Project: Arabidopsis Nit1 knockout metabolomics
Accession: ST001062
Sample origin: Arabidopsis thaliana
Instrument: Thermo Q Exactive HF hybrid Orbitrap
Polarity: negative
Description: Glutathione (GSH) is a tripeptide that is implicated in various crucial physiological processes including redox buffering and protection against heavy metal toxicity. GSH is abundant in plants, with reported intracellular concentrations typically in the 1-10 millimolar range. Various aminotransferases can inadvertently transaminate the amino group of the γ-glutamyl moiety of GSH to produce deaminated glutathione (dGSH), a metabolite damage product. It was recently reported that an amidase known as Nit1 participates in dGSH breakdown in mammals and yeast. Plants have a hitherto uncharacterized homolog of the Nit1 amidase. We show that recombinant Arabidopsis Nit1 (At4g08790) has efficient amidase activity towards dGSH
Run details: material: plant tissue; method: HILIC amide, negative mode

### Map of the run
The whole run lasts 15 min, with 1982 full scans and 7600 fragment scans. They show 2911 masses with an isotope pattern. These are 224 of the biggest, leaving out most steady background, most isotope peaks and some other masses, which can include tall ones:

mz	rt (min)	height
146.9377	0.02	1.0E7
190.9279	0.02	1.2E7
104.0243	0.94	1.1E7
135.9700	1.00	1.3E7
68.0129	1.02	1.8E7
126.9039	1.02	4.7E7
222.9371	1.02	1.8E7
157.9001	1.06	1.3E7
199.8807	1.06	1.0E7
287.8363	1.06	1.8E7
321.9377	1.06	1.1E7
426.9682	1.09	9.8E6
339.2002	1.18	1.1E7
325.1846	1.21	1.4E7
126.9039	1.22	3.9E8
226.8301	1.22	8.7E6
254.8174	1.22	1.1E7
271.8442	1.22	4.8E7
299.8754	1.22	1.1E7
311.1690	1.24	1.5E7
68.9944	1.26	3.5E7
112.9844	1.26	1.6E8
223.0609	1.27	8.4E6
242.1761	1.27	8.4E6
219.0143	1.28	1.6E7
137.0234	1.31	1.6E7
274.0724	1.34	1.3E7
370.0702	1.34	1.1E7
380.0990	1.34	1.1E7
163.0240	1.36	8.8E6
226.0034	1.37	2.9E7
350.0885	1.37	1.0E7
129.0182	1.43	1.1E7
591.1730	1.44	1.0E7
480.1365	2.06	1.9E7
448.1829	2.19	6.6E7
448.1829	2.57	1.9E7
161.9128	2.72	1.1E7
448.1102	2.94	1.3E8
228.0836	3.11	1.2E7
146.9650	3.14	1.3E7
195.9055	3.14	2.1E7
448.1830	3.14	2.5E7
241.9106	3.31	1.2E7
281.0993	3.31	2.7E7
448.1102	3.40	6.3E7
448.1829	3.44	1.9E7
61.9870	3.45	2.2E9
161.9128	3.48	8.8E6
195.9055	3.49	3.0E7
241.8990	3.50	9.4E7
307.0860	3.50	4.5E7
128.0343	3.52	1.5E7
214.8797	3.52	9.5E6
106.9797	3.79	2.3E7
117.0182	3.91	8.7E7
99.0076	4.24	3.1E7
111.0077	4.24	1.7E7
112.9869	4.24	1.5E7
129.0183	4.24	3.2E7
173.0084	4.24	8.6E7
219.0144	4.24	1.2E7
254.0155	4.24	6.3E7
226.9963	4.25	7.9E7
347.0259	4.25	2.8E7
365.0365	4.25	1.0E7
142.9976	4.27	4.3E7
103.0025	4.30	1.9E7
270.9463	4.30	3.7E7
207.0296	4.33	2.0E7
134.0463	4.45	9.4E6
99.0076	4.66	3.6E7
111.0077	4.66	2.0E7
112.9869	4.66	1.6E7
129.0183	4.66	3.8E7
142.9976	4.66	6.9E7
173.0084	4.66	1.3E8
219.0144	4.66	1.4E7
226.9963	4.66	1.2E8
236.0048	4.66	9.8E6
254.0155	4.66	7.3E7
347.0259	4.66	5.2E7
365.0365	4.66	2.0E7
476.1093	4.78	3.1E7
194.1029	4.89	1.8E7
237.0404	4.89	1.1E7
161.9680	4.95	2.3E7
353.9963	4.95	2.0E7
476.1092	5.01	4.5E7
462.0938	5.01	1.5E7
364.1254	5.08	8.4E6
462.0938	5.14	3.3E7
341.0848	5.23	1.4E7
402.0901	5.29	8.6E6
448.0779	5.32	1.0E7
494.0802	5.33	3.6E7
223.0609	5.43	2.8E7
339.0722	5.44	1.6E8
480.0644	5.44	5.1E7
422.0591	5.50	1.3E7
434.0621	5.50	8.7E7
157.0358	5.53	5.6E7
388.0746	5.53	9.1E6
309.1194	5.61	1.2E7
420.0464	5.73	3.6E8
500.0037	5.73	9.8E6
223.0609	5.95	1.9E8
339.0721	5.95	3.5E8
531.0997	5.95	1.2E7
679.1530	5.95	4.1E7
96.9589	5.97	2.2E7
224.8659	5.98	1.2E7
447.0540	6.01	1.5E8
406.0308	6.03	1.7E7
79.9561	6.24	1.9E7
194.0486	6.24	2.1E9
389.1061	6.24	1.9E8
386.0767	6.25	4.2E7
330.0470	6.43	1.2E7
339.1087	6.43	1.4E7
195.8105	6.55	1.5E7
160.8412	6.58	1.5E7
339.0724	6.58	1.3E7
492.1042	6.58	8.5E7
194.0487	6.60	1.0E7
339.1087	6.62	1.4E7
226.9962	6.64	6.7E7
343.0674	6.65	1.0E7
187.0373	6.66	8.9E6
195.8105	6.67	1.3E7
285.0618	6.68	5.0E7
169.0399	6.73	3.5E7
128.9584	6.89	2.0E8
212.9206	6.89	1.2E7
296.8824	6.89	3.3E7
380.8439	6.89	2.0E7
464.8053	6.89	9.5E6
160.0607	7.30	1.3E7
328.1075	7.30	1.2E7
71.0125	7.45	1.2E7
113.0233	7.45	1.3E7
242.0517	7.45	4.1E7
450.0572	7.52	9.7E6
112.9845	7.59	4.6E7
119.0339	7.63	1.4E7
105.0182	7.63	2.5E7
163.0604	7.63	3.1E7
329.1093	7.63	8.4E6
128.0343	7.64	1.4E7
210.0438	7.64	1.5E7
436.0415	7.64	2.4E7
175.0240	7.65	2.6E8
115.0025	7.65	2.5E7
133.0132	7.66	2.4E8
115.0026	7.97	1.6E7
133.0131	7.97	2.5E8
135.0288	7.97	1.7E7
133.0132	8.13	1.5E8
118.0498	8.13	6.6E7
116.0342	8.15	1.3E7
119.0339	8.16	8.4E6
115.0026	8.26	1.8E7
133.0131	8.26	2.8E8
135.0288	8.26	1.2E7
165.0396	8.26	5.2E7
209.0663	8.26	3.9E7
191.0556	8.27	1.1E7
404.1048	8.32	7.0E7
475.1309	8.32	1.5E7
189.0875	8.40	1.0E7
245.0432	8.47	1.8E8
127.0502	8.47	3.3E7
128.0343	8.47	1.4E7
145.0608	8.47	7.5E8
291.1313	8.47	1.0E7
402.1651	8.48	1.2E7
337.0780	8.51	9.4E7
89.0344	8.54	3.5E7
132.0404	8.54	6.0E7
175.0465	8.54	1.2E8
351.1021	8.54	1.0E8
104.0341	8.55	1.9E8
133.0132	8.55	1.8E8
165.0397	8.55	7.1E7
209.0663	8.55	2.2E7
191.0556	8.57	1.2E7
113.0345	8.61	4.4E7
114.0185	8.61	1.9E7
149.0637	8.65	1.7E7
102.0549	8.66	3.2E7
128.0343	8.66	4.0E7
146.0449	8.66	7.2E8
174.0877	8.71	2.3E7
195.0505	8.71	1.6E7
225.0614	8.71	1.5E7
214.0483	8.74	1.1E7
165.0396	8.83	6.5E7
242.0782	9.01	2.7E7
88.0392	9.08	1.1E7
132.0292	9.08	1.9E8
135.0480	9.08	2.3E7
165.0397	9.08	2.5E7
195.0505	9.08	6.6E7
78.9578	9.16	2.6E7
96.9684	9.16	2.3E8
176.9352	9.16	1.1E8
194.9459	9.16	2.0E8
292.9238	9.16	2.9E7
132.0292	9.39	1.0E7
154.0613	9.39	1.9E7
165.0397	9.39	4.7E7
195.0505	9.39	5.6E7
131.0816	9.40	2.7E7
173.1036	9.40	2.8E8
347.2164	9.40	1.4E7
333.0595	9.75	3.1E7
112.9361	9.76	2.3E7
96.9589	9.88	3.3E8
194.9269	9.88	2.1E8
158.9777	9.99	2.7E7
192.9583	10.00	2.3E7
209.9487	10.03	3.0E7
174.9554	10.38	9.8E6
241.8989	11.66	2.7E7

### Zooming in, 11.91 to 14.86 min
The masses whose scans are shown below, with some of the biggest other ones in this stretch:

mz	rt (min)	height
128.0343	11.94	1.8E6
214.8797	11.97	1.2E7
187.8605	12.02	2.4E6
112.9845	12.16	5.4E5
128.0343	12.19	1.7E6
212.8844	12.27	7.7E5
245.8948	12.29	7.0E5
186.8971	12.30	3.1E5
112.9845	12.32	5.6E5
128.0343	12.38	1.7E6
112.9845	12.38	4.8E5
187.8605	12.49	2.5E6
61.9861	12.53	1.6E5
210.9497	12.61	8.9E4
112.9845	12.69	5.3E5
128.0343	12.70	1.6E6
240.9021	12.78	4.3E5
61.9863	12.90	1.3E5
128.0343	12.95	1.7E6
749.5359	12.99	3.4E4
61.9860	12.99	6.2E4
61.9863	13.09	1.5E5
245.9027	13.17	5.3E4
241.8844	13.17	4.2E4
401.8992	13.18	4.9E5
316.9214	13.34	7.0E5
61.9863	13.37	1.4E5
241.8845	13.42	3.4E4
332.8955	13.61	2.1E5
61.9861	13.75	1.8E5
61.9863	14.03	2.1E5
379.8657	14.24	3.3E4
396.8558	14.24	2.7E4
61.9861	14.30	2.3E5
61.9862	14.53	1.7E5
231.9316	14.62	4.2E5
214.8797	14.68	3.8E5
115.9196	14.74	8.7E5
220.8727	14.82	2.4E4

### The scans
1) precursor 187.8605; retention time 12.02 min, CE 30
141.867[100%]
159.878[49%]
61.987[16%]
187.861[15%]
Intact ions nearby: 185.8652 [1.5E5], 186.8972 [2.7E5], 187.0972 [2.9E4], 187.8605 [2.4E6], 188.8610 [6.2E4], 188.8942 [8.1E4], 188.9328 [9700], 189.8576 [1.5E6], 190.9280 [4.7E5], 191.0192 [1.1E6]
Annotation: Likely inorganic or metal-containing ion.

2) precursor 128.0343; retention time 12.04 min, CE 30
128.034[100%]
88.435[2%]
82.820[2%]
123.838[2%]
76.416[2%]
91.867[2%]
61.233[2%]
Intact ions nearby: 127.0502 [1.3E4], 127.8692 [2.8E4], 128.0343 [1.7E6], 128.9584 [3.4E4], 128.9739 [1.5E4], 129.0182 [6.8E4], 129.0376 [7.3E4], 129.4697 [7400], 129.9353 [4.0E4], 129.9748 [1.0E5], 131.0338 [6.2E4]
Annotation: The ion is C5H6NO3-. This scan alone may not settle the call.

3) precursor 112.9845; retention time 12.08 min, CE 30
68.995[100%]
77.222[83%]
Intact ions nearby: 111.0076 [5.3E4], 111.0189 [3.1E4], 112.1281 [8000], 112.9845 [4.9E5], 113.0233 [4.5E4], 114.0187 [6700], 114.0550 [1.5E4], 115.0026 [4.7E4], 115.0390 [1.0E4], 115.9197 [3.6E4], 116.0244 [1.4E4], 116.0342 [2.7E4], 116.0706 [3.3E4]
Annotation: Ion C2F3O2-, likely [M-H]- of C2HF3O2; structure open. This scan alone may not settle the call.
Candidates for C2HF3O2 [M-H]-, with the chance of each:
- Trifluoroacetic acid, O=C(O)C(F)(F)F, p=0.36
- 2,2-difluoro-2-hydroxyacetyl fluoride, O=C(F)C(O)(F)F, p=0.04
- 3,3,4-trifluorodioxetane, FC1OOC1(F)F, p=0.03
- something else, p=0.57
Peaks:
- 68.995 = CF3- (loss of CO2)

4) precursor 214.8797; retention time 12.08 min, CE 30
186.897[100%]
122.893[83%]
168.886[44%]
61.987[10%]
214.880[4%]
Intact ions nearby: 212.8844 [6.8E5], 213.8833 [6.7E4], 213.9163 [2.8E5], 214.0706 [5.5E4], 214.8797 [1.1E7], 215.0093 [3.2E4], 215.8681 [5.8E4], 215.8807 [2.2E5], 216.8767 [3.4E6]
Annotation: Likely inorganic or metal-containing ion.

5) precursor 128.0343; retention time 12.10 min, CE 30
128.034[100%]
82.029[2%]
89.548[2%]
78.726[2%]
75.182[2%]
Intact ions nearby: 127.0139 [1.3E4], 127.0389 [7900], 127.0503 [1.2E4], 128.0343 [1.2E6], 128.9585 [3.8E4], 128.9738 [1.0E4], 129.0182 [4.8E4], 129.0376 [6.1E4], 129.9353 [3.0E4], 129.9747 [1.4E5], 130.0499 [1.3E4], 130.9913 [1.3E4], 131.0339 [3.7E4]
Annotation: The ion is C5H6NO3-. This scan alone may not settle the call.

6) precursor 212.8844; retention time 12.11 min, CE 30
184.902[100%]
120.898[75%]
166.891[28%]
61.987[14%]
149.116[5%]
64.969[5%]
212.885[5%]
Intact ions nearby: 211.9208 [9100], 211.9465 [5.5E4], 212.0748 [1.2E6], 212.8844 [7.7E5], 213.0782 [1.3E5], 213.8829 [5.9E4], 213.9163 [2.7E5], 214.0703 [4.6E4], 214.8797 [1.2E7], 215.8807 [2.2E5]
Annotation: Likely inorganic or metal-containing ion.

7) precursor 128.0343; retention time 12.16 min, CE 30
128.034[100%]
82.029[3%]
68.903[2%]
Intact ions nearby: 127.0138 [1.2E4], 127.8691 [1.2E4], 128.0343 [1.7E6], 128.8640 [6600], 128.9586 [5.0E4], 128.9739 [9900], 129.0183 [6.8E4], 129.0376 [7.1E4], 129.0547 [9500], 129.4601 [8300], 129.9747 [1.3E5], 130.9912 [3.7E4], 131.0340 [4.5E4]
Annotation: Tentative composition C5H6NO3-. This scan alone may not settle the call.
Peaks:
- 128.034 = C5H6NO3- precursor
- 82.029 = C4H4NO- (loss of CH2O2)

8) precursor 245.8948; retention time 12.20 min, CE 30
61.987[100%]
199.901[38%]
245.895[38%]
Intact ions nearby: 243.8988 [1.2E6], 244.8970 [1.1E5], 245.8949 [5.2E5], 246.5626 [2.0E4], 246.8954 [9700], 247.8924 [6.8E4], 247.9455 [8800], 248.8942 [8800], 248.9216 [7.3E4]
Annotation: Likely inorganic or metal-containing ion. This scan alone may not settle the call.

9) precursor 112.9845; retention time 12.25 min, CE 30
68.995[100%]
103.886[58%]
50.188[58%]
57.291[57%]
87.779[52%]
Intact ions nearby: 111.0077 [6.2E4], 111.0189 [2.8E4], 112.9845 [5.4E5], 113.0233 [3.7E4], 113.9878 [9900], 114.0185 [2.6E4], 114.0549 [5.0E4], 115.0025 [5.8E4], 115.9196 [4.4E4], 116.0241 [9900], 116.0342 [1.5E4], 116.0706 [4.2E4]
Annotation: Tentative composition C2F3O2-. This scan alone may not settle the call. Much of the strong signal is not assigned to this ion.

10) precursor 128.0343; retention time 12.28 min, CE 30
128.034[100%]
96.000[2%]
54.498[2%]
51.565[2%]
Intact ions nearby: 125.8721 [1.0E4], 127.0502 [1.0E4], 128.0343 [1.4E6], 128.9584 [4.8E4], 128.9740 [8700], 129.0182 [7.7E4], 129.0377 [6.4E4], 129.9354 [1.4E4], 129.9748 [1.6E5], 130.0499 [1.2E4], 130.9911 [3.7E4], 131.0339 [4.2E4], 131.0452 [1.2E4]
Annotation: Tentative composition C5H6NO3-. This scan alone may not settle the call.

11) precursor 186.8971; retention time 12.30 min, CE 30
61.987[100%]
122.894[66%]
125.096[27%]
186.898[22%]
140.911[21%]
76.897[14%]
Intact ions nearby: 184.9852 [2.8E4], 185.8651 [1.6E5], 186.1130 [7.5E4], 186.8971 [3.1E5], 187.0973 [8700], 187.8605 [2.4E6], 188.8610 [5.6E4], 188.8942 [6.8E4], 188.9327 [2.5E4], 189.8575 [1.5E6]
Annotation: Likely inorganic or metal-containing ion.

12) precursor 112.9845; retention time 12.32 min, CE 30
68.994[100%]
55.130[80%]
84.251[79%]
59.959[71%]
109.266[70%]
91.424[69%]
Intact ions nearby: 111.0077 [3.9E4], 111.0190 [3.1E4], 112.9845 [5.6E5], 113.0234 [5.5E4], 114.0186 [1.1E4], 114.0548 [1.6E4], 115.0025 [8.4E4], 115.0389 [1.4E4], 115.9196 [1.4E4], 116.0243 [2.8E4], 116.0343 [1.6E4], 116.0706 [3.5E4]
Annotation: Tentative composition C2F3O2-. This scan alone may not settle the call. Much of the strong signal is not assigned to this ion.

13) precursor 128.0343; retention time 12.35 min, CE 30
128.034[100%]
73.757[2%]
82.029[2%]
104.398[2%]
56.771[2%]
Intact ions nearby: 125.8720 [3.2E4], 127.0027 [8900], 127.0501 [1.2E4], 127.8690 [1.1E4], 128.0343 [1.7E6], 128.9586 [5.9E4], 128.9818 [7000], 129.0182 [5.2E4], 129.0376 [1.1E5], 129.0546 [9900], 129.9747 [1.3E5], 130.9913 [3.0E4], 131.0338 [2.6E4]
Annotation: The ion is C5H6NO3-. This scan alone may not settle the call.

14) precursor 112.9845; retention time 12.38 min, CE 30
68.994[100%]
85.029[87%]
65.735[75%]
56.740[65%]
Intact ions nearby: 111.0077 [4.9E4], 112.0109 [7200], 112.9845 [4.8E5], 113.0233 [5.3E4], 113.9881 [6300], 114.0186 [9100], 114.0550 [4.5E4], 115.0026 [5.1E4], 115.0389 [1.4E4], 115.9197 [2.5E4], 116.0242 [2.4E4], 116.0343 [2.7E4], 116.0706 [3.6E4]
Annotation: The ion is C2F3O2-. This scan alone may not settle the call. Much of the strong signal is not assigned to this ion.

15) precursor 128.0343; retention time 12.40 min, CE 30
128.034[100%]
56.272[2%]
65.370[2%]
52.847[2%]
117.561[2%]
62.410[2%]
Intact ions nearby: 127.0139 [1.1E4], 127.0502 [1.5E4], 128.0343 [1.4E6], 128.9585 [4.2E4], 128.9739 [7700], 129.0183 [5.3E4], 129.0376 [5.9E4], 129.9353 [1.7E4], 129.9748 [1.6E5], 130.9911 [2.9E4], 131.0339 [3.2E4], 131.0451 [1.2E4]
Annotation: Tentative composition C5H6NO3-. This scan alone may not settle the call.

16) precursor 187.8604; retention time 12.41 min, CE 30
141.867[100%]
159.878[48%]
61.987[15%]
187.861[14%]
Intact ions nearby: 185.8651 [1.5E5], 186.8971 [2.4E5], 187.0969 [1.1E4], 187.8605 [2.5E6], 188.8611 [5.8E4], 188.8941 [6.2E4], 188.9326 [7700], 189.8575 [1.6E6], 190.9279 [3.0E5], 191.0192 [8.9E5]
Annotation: Likely inorganic or metal-containing ion.

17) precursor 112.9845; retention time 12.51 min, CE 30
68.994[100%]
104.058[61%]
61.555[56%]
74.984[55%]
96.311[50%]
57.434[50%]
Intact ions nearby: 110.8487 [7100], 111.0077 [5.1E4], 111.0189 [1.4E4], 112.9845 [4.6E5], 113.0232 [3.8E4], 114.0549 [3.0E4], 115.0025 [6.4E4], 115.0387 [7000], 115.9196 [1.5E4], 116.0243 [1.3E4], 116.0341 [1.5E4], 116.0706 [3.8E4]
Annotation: The ion is C2F3O2-. This scan alone may not settle the call. Much of the strong signal is not assigned to this ion.

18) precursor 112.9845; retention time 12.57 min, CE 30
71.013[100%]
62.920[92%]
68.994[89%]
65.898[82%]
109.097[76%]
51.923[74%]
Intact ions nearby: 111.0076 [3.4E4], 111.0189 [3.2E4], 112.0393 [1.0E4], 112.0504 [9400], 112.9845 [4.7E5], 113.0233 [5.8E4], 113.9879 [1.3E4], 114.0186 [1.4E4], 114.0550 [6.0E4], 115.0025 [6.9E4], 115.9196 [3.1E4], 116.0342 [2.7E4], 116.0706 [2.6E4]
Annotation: The ion is C2F3O2-. This scan alone may not settle the call. Much of the strong signal is not assigned to this ion.

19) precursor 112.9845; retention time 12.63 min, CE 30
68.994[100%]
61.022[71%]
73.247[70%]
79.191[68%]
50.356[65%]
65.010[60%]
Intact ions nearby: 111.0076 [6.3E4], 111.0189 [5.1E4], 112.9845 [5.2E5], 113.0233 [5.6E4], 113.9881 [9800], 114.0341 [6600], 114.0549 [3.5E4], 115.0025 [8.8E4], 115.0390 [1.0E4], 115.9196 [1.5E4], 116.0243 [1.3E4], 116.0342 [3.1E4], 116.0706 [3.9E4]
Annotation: The ion is C2F3O2-. This scan alone may not settle the call. Much of the strong signal is not assigned to this ion.

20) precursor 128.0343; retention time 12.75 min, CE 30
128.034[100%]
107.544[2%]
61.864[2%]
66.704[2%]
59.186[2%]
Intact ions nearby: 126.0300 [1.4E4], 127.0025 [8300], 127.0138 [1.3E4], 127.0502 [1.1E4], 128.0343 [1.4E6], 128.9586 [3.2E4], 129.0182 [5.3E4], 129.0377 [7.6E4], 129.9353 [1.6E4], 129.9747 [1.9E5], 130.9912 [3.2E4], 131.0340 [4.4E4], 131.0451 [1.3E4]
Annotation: Tentative composition C5H6NO3-. This scan alone may not settle the call.

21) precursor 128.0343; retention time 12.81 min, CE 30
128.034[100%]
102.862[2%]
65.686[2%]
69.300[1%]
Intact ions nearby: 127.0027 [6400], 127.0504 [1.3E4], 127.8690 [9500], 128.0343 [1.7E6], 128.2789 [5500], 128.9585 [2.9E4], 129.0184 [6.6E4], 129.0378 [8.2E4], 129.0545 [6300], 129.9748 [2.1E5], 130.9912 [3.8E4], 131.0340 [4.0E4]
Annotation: Tentative composition C5H6NO3-. This scan alone may not settle the call.

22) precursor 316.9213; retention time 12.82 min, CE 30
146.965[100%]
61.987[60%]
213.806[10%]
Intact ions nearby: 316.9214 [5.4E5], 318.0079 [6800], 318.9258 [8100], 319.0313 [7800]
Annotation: Reads as salt cluster ion (N4O12Na3-).

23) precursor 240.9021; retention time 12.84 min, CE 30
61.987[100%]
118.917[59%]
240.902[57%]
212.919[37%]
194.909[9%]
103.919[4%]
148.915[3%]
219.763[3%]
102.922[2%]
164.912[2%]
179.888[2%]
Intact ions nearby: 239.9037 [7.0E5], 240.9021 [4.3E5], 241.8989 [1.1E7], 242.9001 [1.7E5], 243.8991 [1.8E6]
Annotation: Likely inorganic or metal-containing ion.

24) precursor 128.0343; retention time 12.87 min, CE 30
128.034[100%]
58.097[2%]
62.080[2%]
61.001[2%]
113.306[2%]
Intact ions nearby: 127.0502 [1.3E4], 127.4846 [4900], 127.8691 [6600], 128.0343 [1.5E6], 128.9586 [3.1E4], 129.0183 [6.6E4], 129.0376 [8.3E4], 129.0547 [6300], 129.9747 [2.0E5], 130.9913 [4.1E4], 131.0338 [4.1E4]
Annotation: Tentative composition C5H6NO3-. This scan alone may not settle the call.

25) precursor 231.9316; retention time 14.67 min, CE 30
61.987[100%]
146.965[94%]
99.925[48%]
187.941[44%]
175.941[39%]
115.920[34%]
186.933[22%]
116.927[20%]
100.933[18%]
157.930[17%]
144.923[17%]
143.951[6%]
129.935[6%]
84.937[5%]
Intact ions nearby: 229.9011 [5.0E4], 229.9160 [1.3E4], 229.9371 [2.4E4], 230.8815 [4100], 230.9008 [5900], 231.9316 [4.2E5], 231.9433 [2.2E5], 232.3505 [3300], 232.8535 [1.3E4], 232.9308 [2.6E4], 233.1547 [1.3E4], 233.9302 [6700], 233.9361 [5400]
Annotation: Likely inorganic or metal-containing ion.

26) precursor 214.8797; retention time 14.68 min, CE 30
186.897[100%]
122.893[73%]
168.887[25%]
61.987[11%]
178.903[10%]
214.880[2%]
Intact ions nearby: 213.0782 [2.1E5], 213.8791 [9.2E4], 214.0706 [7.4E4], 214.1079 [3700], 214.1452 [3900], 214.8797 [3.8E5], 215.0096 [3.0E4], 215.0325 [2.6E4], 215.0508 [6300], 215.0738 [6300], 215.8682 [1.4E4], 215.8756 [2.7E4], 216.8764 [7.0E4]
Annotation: Likely inorganic or metal-containing ion.

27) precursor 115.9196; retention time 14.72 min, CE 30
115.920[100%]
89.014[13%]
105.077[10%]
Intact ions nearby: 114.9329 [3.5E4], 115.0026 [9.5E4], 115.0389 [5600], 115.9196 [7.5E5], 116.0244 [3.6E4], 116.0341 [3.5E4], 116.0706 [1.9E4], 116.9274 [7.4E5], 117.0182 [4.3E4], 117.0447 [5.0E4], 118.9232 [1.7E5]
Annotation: Likely inorganic or metal-containing ion. This scan alone may not settle the call.

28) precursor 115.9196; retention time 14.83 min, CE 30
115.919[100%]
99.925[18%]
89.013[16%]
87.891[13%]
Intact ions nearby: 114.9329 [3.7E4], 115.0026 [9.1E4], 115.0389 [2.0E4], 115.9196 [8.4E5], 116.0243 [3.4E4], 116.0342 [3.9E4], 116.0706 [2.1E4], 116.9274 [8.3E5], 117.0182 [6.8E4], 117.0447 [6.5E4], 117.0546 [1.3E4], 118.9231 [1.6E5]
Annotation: Likely inorganic or metal-containing ion. This scan alone may not settle the call.

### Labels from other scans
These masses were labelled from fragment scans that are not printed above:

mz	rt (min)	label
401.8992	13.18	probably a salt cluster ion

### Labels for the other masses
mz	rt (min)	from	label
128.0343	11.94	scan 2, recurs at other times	probably C5H6NO3- (perhaps background, or a peak's tail)
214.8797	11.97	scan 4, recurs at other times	probably an inorganic or metal-containing ion (perhaps background, or a peak's tail)
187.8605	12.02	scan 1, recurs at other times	probably an inorganic or metal-containing ion (perhaps background, or a peak's tail)
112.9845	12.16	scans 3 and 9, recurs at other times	probably C2HF3O2 [M-H]- (perhaps background, or a peak's tail)
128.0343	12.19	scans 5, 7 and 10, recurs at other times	probably C5H6NO3- (perhaps background, or a peak's tail)
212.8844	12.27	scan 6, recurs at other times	probably an inorganic or metal-containing ion (perhaps background, or a peak's tail)
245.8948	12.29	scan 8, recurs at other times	probably an inorganic or metal-containing ion (perhaps background, or a peak's tail)
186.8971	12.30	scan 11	probably an inorganic or metal-containing ion
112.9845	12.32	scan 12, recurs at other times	tentatively C2F3O2- (the spectrum may be mixed) (perhaps background, or a peak's tail)
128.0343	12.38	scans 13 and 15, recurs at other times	probably C5H6NO3- (perhaps background, or a peak's tail)
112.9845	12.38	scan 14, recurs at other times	probably C2F3O2- (the spectrum may be mixed) (perhaps background, or a peak's tail)
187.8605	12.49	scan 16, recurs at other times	probably an inorganic or metal-containing ion (perhaps background, or a peak's tail)
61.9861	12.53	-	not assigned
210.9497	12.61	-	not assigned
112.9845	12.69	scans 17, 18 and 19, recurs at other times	probably C2F3O2- (the spectrum may be mixed) (perhaps background, or a peak's tail)
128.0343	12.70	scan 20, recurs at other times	tentatively C5H6NO3- (perhaps background, or a peak's tail)
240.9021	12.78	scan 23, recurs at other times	probably an inorganic or metal-containing ion (perhaps background, or a peak's tail)
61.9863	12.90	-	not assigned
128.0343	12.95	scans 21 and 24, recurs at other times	tentatively C5H6NO3- (perhaps background, or a peak's tail)
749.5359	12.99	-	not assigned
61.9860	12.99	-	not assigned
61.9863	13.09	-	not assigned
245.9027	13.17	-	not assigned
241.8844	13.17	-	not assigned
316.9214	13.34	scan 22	probably a salt cluster ion
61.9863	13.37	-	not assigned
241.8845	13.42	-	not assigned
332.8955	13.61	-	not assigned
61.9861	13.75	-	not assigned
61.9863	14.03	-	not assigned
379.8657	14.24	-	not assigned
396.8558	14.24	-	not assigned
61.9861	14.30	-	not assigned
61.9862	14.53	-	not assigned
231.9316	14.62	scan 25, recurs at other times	probably an inorganic or metal-containing ion (perhaps background, or a peak's tail)
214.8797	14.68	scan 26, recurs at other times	probably an inorganic or metal-containing ion (perhaps background, or a peak's tail)
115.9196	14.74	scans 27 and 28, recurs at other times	probably an inorganic or metal-containing ion (perhaps background, or a peak's tail)
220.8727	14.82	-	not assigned